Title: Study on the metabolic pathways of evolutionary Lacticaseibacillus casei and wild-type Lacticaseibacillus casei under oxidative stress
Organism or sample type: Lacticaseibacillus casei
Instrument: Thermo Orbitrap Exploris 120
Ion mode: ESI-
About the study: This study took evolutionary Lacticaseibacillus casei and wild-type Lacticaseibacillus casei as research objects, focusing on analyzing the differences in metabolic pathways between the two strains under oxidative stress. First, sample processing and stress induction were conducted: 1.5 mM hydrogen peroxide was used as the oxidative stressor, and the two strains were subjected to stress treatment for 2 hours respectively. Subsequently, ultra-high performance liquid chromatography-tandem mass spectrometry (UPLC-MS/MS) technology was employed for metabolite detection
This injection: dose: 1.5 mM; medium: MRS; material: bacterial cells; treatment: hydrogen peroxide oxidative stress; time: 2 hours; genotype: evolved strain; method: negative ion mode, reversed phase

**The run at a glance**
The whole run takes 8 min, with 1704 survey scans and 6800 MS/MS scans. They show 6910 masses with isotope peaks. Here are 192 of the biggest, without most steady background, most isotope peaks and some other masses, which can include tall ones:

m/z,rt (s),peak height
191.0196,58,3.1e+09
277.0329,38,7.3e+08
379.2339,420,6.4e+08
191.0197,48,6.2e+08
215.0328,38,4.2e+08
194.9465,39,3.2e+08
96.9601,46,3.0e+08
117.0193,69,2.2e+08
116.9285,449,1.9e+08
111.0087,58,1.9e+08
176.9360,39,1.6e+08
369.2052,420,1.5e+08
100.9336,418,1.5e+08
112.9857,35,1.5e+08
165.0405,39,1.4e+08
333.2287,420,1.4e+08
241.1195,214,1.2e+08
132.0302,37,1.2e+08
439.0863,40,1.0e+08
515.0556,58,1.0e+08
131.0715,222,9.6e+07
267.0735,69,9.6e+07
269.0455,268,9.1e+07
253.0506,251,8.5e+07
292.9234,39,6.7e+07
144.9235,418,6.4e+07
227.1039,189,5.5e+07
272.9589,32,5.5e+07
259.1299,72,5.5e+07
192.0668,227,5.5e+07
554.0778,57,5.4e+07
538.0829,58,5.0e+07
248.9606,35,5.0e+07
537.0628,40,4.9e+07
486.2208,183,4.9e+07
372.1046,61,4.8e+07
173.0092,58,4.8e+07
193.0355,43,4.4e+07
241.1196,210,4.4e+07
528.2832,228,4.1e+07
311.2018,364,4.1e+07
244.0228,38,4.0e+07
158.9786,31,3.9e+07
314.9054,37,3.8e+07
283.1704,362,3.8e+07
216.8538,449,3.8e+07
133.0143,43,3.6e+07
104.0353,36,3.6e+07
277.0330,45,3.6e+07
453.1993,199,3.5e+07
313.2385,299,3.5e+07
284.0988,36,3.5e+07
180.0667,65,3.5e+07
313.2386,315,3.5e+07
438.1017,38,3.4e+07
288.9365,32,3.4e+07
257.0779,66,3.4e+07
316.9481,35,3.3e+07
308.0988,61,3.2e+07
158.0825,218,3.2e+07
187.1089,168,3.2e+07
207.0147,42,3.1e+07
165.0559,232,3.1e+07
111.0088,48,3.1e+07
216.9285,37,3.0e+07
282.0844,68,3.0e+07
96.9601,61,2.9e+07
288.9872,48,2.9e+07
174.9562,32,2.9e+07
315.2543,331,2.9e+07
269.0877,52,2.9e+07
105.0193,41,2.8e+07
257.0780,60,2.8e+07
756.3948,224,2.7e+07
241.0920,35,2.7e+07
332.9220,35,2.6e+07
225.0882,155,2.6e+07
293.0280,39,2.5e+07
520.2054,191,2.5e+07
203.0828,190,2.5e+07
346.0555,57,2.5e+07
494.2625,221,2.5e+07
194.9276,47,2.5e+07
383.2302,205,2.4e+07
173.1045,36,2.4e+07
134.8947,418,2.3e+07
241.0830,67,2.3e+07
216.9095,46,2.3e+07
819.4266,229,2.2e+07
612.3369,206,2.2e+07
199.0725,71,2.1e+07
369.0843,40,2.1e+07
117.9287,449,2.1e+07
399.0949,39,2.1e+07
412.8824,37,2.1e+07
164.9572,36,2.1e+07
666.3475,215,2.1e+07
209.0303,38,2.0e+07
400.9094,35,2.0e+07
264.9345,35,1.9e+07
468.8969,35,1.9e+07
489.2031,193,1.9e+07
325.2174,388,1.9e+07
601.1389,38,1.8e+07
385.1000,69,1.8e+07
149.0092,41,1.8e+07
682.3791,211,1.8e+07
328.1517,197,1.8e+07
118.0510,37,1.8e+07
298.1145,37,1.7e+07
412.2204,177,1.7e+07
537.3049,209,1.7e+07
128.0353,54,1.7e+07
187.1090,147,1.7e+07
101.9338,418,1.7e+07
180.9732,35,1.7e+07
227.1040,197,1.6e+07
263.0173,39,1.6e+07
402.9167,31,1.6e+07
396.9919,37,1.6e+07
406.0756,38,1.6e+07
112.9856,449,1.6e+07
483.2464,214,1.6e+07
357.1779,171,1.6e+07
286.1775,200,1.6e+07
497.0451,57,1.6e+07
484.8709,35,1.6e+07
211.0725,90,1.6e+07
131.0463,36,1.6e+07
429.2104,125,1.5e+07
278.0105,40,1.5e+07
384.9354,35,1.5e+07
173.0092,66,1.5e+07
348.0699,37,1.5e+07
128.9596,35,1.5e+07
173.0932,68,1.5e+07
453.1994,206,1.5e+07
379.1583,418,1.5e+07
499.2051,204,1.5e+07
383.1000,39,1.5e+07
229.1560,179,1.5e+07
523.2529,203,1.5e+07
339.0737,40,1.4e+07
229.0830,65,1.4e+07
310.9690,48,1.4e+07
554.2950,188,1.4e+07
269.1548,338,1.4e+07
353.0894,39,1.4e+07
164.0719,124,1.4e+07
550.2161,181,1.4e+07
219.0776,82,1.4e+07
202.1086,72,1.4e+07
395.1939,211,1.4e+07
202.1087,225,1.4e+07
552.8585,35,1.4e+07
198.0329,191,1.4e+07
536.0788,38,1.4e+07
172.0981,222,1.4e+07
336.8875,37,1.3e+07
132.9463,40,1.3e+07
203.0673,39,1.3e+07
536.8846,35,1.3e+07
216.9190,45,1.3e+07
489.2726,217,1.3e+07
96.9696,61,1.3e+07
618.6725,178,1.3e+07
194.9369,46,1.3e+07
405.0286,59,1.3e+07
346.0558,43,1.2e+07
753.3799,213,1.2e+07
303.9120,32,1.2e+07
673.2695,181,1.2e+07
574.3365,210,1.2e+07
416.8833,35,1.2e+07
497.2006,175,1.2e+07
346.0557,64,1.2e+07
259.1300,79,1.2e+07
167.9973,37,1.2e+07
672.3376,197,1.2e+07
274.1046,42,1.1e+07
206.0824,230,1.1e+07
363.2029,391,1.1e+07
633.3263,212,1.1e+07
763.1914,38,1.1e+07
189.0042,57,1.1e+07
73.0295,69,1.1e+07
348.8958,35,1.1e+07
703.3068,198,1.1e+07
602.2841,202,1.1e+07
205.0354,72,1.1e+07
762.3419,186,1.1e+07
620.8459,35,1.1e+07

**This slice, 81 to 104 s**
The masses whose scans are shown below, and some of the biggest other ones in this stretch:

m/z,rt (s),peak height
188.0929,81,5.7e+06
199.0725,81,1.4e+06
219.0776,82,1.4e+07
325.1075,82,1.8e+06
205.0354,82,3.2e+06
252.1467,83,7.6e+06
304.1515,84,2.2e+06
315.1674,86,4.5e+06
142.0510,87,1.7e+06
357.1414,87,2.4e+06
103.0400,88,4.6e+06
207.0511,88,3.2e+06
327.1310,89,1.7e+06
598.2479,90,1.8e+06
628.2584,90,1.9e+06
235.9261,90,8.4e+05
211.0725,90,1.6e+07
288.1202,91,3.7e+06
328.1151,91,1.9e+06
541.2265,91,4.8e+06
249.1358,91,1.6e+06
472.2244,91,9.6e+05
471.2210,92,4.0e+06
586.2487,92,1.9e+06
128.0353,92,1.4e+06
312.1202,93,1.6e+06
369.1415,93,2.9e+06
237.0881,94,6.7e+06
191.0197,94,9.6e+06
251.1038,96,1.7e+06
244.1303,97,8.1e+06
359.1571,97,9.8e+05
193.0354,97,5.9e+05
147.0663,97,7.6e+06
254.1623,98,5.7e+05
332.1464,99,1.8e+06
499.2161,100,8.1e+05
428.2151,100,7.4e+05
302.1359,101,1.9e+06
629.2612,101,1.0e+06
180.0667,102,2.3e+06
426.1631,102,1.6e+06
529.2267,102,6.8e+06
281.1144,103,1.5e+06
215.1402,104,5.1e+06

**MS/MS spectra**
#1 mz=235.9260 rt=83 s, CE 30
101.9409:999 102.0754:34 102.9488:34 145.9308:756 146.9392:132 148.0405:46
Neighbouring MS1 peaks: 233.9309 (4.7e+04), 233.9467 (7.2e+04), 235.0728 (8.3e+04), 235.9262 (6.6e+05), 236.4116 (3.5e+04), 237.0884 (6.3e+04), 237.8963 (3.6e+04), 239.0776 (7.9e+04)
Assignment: Likely inorganic or metal-containing ion. Estimated probability 0.80.

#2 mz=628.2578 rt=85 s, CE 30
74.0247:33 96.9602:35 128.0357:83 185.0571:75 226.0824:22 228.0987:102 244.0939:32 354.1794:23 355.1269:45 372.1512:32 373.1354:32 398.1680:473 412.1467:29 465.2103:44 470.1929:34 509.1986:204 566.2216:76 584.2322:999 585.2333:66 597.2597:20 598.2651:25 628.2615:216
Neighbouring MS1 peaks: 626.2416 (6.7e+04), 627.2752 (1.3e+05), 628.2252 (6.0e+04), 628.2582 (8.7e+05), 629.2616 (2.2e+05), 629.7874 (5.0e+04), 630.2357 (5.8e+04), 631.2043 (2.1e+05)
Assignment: Likely formula C25H39N7O12 ([M-H]-, ion C25H38N7O12-). Estimated probability 0.89.
Fragment ions:
  628.2615 precursor
  584.2322 C23H34N7O11- (loss of C2H4O)
  566.2216 C23H32N7O10- (loss of C2H6O2)
  509.1986 C18H31N5O12-•
  355.1269 C14H19N4O7-
  228.0987 C9H14N3O4-
  185.0571 C7H9N2O4-
  128.0357 C5H6NO3-

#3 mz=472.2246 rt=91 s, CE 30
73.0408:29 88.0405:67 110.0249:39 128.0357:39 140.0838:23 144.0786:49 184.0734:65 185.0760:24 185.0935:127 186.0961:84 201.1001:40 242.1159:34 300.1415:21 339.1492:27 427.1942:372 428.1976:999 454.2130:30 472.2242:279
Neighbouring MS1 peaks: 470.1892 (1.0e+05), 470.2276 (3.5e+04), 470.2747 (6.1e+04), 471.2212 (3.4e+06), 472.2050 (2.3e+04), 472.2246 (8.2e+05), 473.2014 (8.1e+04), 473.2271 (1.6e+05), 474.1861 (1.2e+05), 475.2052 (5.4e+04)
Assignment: The ion is C19H31N6O8-. The selected precursor is its M+1 isotope peak.

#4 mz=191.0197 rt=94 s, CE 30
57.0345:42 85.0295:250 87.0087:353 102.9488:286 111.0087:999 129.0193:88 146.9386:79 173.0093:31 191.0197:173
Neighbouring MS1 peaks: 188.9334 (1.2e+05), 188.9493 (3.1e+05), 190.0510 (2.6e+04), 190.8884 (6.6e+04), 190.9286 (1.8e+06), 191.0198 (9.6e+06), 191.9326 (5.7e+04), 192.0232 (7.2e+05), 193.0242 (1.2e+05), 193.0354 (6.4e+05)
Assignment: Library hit: Citric acid; C6H8O7; [M-H]-; O=C(O)CC(O)(CC(=O)O)C(=O)O. Compound class: Carboxylic acids and derivatives.
Fragment ions:
  191.0197 precursor
  173.0093 C6H5O6- (loss of H2O)
  129.0193 C5H5O4- (loss of CH2O3)
  111.0087 C5H3O3- (loss of CH4O4)
  87.0087 C3H3O3-
  85.0295 C4H5O2-
  57.0345 C3H5O-

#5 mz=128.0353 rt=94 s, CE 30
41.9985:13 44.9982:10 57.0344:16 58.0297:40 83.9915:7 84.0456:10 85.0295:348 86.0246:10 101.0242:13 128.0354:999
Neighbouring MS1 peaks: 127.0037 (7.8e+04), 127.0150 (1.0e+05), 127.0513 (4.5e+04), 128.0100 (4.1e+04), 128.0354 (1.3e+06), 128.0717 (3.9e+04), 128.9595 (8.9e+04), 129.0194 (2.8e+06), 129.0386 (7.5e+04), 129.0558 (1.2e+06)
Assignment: The ion is C5H6NO3-. Possibly formed in the source. Estimated probability 1.00.
Fragment ions:
  128.0354 precursor
  85.0295 C4H5O2- (loss of HNCO)
  58.0297 C2H4NO- (loss of C3H2O2)
  57.0344 C3H5O- (loss of C2HNO2)

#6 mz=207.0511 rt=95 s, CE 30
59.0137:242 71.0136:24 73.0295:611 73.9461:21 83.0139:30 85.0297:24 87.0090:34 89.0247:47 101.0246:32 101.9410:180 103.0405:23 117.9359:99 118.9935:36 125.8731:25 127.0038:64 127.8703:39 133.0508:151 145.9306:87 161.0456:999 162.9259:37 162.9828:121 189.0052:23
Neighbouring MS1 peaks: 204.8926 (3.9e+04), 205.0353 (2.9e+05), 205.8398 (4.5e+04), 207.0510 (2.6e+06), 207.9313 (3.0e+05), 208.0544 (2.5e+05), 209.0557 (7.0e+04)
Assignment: The ion is C7H11O7-. Estimated probability 1.00.
Fragment ions:
  161.0456 C6H9O5- (loss of CH2O2)
  133.0508 C5H9O4- (loss of C2H2O3)
  127.0038 C5H3O4-
  89.0247 C3H5O3-
  73.0295 C3H5O2-
  59.0137 C2H3O2-

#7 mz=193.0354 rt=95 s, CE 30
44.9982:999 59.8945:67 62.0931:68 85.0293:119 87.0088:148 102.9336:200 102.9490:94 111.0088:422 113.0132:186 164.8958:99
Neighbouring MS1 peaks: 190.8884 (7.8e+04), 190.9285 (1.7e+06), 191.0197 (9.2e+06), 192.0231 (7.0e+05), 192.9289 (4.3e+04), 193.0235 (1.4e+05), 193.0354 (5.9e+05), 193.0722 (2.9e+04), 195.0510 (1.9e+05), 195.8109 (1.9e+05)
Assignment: The ion is C6H9O7-. Estimated probability 1.00.
Fragment ions:
  111.0088 C5H3O3-
  87.0088 C3H3O3-
  85.0293 C4H5O2-
  44.9982 CHO2-

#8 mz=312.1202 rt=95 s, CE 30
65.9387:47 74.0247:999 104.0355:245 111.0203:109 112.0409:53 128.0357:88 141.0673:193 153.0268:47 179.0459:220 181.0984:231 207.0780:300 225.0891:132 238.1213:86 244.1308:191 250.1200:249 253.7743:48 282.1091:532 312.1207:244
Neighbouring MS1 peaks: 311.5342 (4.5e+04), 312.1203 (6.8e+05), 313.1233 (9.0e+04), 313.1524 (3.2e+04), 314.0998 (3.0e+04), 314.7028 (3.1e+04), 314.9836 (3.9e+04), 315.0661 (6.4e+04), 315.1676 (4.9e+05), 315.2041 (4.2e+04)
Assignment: Likely formula C13H19N3O6 ([M-H]-, ion C13H18N3O6-). Estimated probability 0.98.
Chance of each structure for C13H19N3O6 [M-H]-:
  O=C1CCC(C(=O)N2CCCC2C(=O)NC(CO)C(=O)O)N1 (in silico) 0.14
  O=C(CCC1NC(=O)C2CCCN2C1=O)NC(CO)C(=O)O (in silico) 0.06
  not listed 0.80
Fragment ions:
  312.1207 precursor
  282.1091 C12H16N3O5- (loss of CH2O)
  250.1200 C12H16N3O3- (loss of CH2O3)
  225.0891 C10H13N2O4- (loss of C3H5NO2)
  207.0780 C10H11N2O3-
  181.0984 C9H13N2O2-
  179.0459 C8H7N2O3-
  141.0673 C6H9N2O2-
  128.0357 C5H6NO3-
  112.0409 C5H6NO2-
  111.0203 C4H3N2O2-
  104.0355 C3H6NO3-
  74.0247 C2H4NO2-

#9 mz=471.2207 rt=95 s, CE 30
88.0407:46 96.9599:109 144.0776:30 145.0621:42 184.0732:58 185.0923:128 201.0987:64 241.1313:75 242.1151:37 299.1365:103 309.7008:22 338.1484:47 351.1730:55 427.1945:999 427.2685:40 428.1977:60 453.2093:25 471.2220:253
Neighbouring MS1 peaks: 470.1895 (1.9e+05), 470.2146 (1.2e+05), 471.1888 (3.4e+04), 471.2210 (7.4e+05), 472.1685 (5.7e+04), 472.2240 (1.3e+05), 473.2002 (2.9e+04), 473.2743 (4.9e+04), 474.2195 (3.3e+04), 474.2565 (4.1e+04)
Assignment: The ion is C19H31N6O8-. Estimated probability 0.99. Likely class: Polypeptides.
Fragment ions:
  471.2220 precursor
  427.1945 C17H27N6O7- (loss of C2H4O)
  299.1365 C12H19N4O5-
  241.1313 C10H17N4O3-
  201.0987 C7H13N4O3-
  185.0923 C8H13N2O3-
  184.0732 C7H10N3O3-
  145.0621 C5H9N2O3-
  88.0407 C3H6NO2-

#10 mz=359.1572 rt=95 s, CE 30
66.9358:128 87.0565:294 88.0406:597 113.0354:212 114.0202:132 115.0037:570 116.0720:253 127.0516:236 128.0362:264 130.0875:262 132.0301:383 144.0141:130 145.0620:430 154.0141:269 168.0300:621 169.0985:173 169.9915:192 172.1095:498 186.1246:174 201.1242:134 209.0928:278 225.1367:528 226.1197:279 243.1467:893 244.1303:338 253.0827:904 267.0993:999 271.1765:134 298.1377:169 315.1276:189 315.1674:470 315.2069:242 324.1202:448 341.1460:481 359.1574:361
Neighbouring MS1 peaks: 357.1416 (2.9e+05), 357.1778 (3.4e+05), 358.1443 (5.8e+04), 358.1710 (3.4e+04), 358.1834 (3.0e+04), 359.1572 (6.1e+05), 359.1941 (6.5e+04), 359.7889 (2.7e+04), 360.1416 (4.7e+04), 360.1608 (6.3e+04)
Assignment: Likely formula C14H24N4O7 ([M-H]-, ion C14H23N4O7-). Estimated probability 0.98.
Fragment ions:
  359.1574 precursor
  341.1460 C14H21N4O6- (loss of H2O)
  324.1202 C14H18N3O6- (loss of H2O + NH3)
  315.1674 C13H23N4O5- (loss of CO2)
  267.0993 C12H15N2O5- (loss of C2H8N2O2)
  253.0827 C11H13N2O5-
  244.1303 C10H18N3O4-
  243.1467 C10H19N4O3-
  226.1197 C10H16N3O3-
  209.0928 C10H13N2O3-
  201.1242 C9H17N2O3-
  186.1246 C8H16N3O2-
  172.1095 C7H14N3O2-
  169.0985 C8H13N2O2-
  168.0300 C7H6NO4-
  154.0141 C6H4NO4-
  145.0620 C5H9N2O3-
  132.0301 C4H6NO4-
  130.0875 C6H12NO2-
  128.0362 C5H6NO3-
  127.0516 C5H7N2O2-
  116.0720 C5H10NO2-
  115.0037 C4H3O4-
  114.0202 C4H4NO3-
  113.0354 C4H5N2O2-
  88.0406 C3H6NO2-
  87.0565 C3H7N2O-

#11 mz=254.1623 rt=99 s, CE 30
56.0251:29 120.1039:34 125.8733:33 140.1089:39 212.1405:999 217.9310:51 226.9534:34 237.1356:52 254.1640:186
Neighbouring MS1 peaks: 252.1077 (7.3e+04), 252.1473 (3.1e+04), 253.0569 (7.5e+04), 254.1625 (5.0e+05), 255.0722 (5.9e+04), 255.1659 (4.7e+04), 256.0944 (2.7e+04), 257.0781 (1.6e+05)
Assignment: The ion is C11H20N5O2-. Estimated probability 0.97. Likely class: Carboxylic acids and derivatives.
Fragment ions:
  254.1640 precursor
  237.1356 C11H17N4O2- (loss of NH3)
  212.1405 C10H18N3O2- (loss of CH2N2)

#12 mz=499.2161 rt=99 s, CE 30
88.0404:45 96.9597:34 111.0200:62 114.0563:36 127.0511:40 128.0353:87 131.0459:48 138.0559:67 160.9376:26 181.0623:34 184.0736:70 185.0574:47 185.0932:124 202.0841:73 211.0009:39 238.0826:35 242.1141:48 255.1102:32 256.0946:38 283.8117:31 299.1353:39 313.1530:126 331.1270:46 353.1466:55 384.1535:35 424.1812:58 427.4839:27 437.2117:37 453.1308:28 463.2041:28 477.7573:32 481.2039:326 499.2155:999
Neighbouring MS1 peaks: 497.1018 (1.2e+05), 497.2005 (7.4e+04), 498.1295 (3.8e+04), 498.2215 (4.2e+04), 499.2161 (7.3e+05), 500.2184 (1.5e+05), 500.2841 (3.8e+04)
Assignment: Likely formula C20H32N6O9 ([M-H]-, ion C20H31N6O9-). Estimated probability 0.96.
Fragment ions:
  499.2155 precursor
  481.2039 C20H29N6O8- (loss of H2O)
  384.1535 C15H22N5O7-
  353.1466 C15H21N4O6-
  313.1530 C15H23NO6-•
  256.0946 C10H14N3O5-
  255.1102 C10H15N4O4-
  242.1141 C10H16N3O4-
  238.0826 C10H12N3O4-
  202.0841 C7H12N3O4-
  185.0932 C8H13N2O3-
  184.0736 C7H10N3O3-
  181.0623 C8H9N2O3-
  138.0559 C7H8NO2-
  131.0459 C4H7N2O3-
  128.0353 C5H6NO3-
  127.0511 C5H7N2O2-
  114.0563 C5H8NO2-
  111.0200 C4H3N2O2-
  88.0404 C3H6NO2-

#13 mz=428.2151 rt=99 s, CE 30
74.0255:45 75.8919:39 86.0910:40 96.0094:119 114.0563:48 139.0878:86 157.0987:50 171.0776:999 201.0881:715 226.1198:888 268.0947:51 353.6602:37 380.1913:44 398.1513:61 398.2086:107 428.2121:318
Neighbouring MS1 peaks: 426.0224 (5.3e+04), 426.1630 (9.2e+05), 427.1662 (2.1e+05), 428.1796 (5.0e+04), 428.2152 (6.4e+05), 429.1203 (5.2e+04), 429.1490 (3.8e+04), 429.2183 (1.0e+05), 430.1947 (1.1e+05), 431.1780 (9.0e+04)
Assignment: The ion is C18H30N5O7-. Estimated probability 1.00. Likely class: Polypeptides.
Fragment ions:
  428.2121 precursor
  268.0947 C11H14N3O5-
  226.1198 C10H16N3O3-
  201.0881 C8H13N2O4-
  171.0776 C7H11N2O3-
  157.0987 C7H13N2O2-
  139.0878 C7H11N2O-
  114.0563 C5H8NO2-
  96.0094 C4H2NO2-
  74.0255 C2H4NO2-

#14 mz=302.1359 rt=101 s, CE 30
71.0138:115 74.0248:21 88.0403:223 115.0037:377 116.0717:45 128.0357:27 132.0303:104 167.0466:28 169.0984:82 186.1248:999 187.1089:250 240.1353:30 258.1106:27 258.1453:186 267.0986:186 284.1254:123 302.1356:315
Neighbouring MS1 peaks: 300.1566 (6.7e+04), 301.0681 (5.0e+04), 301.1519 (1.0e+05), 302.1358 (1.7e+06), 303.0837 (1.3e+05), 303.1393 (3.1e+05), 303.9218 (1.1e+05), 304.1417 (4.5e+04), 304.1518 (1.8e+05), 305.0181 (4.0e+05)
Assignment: The ion is C12H20N3O6-. Estimated probability 1.00.
Fragment ions:
  302.1356 precursor
  284.1254 C12H18N3O5- (loss of H2O)
  267.0986 C12H15N2O5- (loss of H2O + NH3)
  258.1453 C11H20N3O4- (loss of CO2)
  187.1089 C8H15N2O3-
  186.1248 C8H16N3O2-
  169.0984 C8H13N2O2-
  132.0303 C4H6NO4-
  116.0717 C5H10NO2-
  115.0037 C4H3O4-
  88.0403 C3H6NO2-
  71.0138 C3H3O2-

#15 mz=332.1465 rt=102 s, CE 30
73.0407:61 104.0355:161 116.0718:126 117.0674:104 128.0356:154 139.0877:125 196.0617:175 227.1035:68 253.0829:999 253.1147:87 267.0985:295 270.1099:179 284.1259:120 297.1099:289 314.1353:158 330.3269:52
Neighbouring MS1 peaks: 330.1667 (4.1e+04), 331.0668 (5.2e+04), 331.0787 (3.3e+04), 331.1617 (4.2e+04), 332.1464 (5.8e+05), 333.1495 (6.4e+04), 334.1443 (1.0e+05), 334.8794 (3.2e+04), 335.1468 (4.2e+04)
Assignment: The ion is C13H22N3O7-. Estimated probability 1.00.
Fragment ions:
  314.1353 C13H20N3O6- (loss of H2O)
  297.1099 C13H17N2O6- (loss of H2O + NH3)
  284.1259 C12H18N3O5- (loss of CH4O2)
  270.1099 C11H16N3O5- (loss of C2H6O2)
  267.0985 C12H15N2O5-
  253.0829 C11H13N2O5-
  227.1035 C10H15N2O4-
  196.0617 C9H10NO4-
  139.0877 C7H11N2O-
  128.0356 C5H6NO3-
  117.0674 C4H9N2O2-
  116.0718 C5H10NO2-
  104.0355 C3H6NO3-
  73.0407 C2H5N2O-

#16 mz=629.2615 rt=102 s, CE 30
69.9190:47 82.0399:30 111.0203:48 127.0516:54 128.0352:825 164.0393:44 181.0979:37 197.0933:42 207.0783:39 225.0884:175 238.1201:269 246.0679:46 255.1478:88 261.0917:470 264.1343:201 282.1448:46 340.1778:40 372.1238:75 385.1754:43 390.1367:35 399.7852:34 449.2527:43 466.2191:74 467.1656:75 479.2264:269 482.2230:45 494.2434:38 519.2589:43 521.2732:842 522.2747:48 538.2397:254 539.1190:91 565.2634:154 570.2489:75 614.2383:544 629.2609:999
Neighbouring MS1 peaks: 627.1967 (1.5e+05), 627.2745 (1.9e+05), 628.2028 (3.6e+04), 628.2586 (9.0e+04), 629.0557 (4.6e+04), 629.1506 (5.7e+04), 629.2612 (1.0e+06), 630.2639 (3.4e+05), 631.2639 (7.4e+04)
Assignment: Likely formula C26H42N6O10S ([M-H]-, ion C26H41N6O10S-). Estimated probability 0.96. Likely class: Polypeptides.
Chance of each structure for C26H42N6O10S [M-H]-:
  CS(=O)CCC(NC(=O)C1CCCN1C(=O)C(CCC(=O)O)NC(=O)C(CCCCN)NC(=O)C1CCC(=O)N1)C(=O)O (in silico) 0.21
  not listed 0.79
Fragment ions:
  629.2609 precursor
  614.2383 C25H38N6O10S-•
  565.2634 C25H37N6O9- (loss of CH4OS)
  538.2397 C25H36N3O10- (loss of CH5N3S)
  521.2732 C24H37N6O7-
  519.2589 C24H35N6O7-
  479.2264 C21H31N6O7-
  449.2527 C21H33N6O5-
  340.1778 C18H22N5O2-
  264.1343 C11H16N6O2-•
  255.1478 C13H21NO4-•
  246.0679 C15H8N3O-
  238.1201 C11H16N3O3-
  225.0884 C10H13N2O4-
  207.0783 C10H11N2O3-
  197.0933 C9H13N2O3-
  181.0979 C9H13N2O2-
  164.0393 C5H10NO3S-
  128.0352 C5H6NO3-
  127.0516 C5H7N2O2-
  111.0203 C4H3N2O2-

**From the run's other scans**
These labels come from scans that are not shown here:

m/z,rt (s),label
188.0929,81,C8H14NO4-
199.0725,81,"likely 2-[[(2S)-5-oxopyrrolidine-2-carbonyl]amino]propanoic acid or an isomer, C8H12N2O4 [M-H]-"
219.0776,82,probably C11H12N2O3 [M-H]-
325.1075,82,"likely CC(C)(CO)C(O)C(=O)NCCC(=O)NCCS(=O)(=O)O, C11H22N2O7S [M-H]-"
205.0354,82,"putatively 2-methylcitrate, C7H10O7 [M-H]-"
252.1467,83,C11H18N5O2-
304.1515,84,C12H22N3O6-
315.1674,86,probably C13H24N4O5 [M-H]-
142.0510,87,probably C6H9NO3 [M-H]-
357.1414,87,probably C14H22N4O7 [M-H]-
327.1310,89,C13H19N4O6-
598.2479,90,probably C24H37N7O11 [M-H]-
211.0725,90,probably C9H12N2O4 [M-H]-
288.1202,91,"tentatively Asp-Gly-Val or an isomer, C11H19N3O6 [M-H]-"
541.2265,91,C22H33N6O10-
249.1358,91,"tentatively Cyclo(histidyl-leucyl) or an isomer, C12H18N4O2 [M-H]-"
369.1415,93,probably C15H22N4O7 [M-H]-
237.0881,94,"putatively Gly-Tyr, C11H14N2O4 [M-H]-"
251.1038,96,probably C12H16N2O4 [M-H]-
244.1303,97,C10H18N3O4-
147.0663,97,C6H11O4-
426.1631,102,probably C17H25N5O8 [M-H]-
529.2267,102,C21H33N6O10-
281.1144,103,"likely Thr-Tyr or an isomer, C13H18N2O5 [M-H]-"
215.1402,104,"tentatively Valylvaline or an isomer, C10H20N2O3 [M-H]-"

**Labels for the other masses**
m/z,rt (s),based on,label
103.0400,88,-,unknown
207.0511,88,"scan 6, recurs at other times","C7H11O7- (perhaps background, or a peak's tail)"
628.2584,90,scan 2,probably C25H39N7O12 [M-H]-
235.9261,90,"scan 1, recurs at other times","probably an inorganic or metal-containing ion (perhaps background, or a peak's tail)"
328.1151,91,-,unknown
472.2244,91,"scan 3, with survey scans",probably an isotope peak of 471.2210
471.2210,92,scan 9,C19H31N6O8-
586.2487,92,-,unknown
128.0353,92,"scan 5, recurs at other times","C5H6NO3- (perhaps background, or a peak's tail)"
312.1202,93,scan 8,probably C13H19N3O6 [M-H]-
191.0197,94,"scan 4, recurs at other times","putatively Citric acid, C6H8O7 [M-H]- (perhaps background, or a peak's tail)"
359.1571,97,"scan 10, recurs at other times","probably C14H24N4O7 [M-H]- (perhaps background, or a peak's tail)"
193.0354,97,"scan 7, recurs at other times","C6H9O7- (perhaps background, or a peak's tail)"
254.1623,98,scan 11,C11H20N5O2-
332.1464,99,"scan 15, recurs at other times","C13H22N3O7- (perhaps background, or a peak's tail)"
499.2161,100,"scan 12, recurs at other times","probably C20H32N6O9 [M-H]- (perhaps background, or a peak's tail)"
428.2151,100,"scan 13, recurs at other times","C18H30N5O7- (perhaps background, or a peak's tail)"
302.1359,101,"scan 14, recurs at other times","C12H20N3O6- (perhaps background, or a peak's tail)"
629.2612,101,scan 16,probably C26H42N6O10S [M-H]-
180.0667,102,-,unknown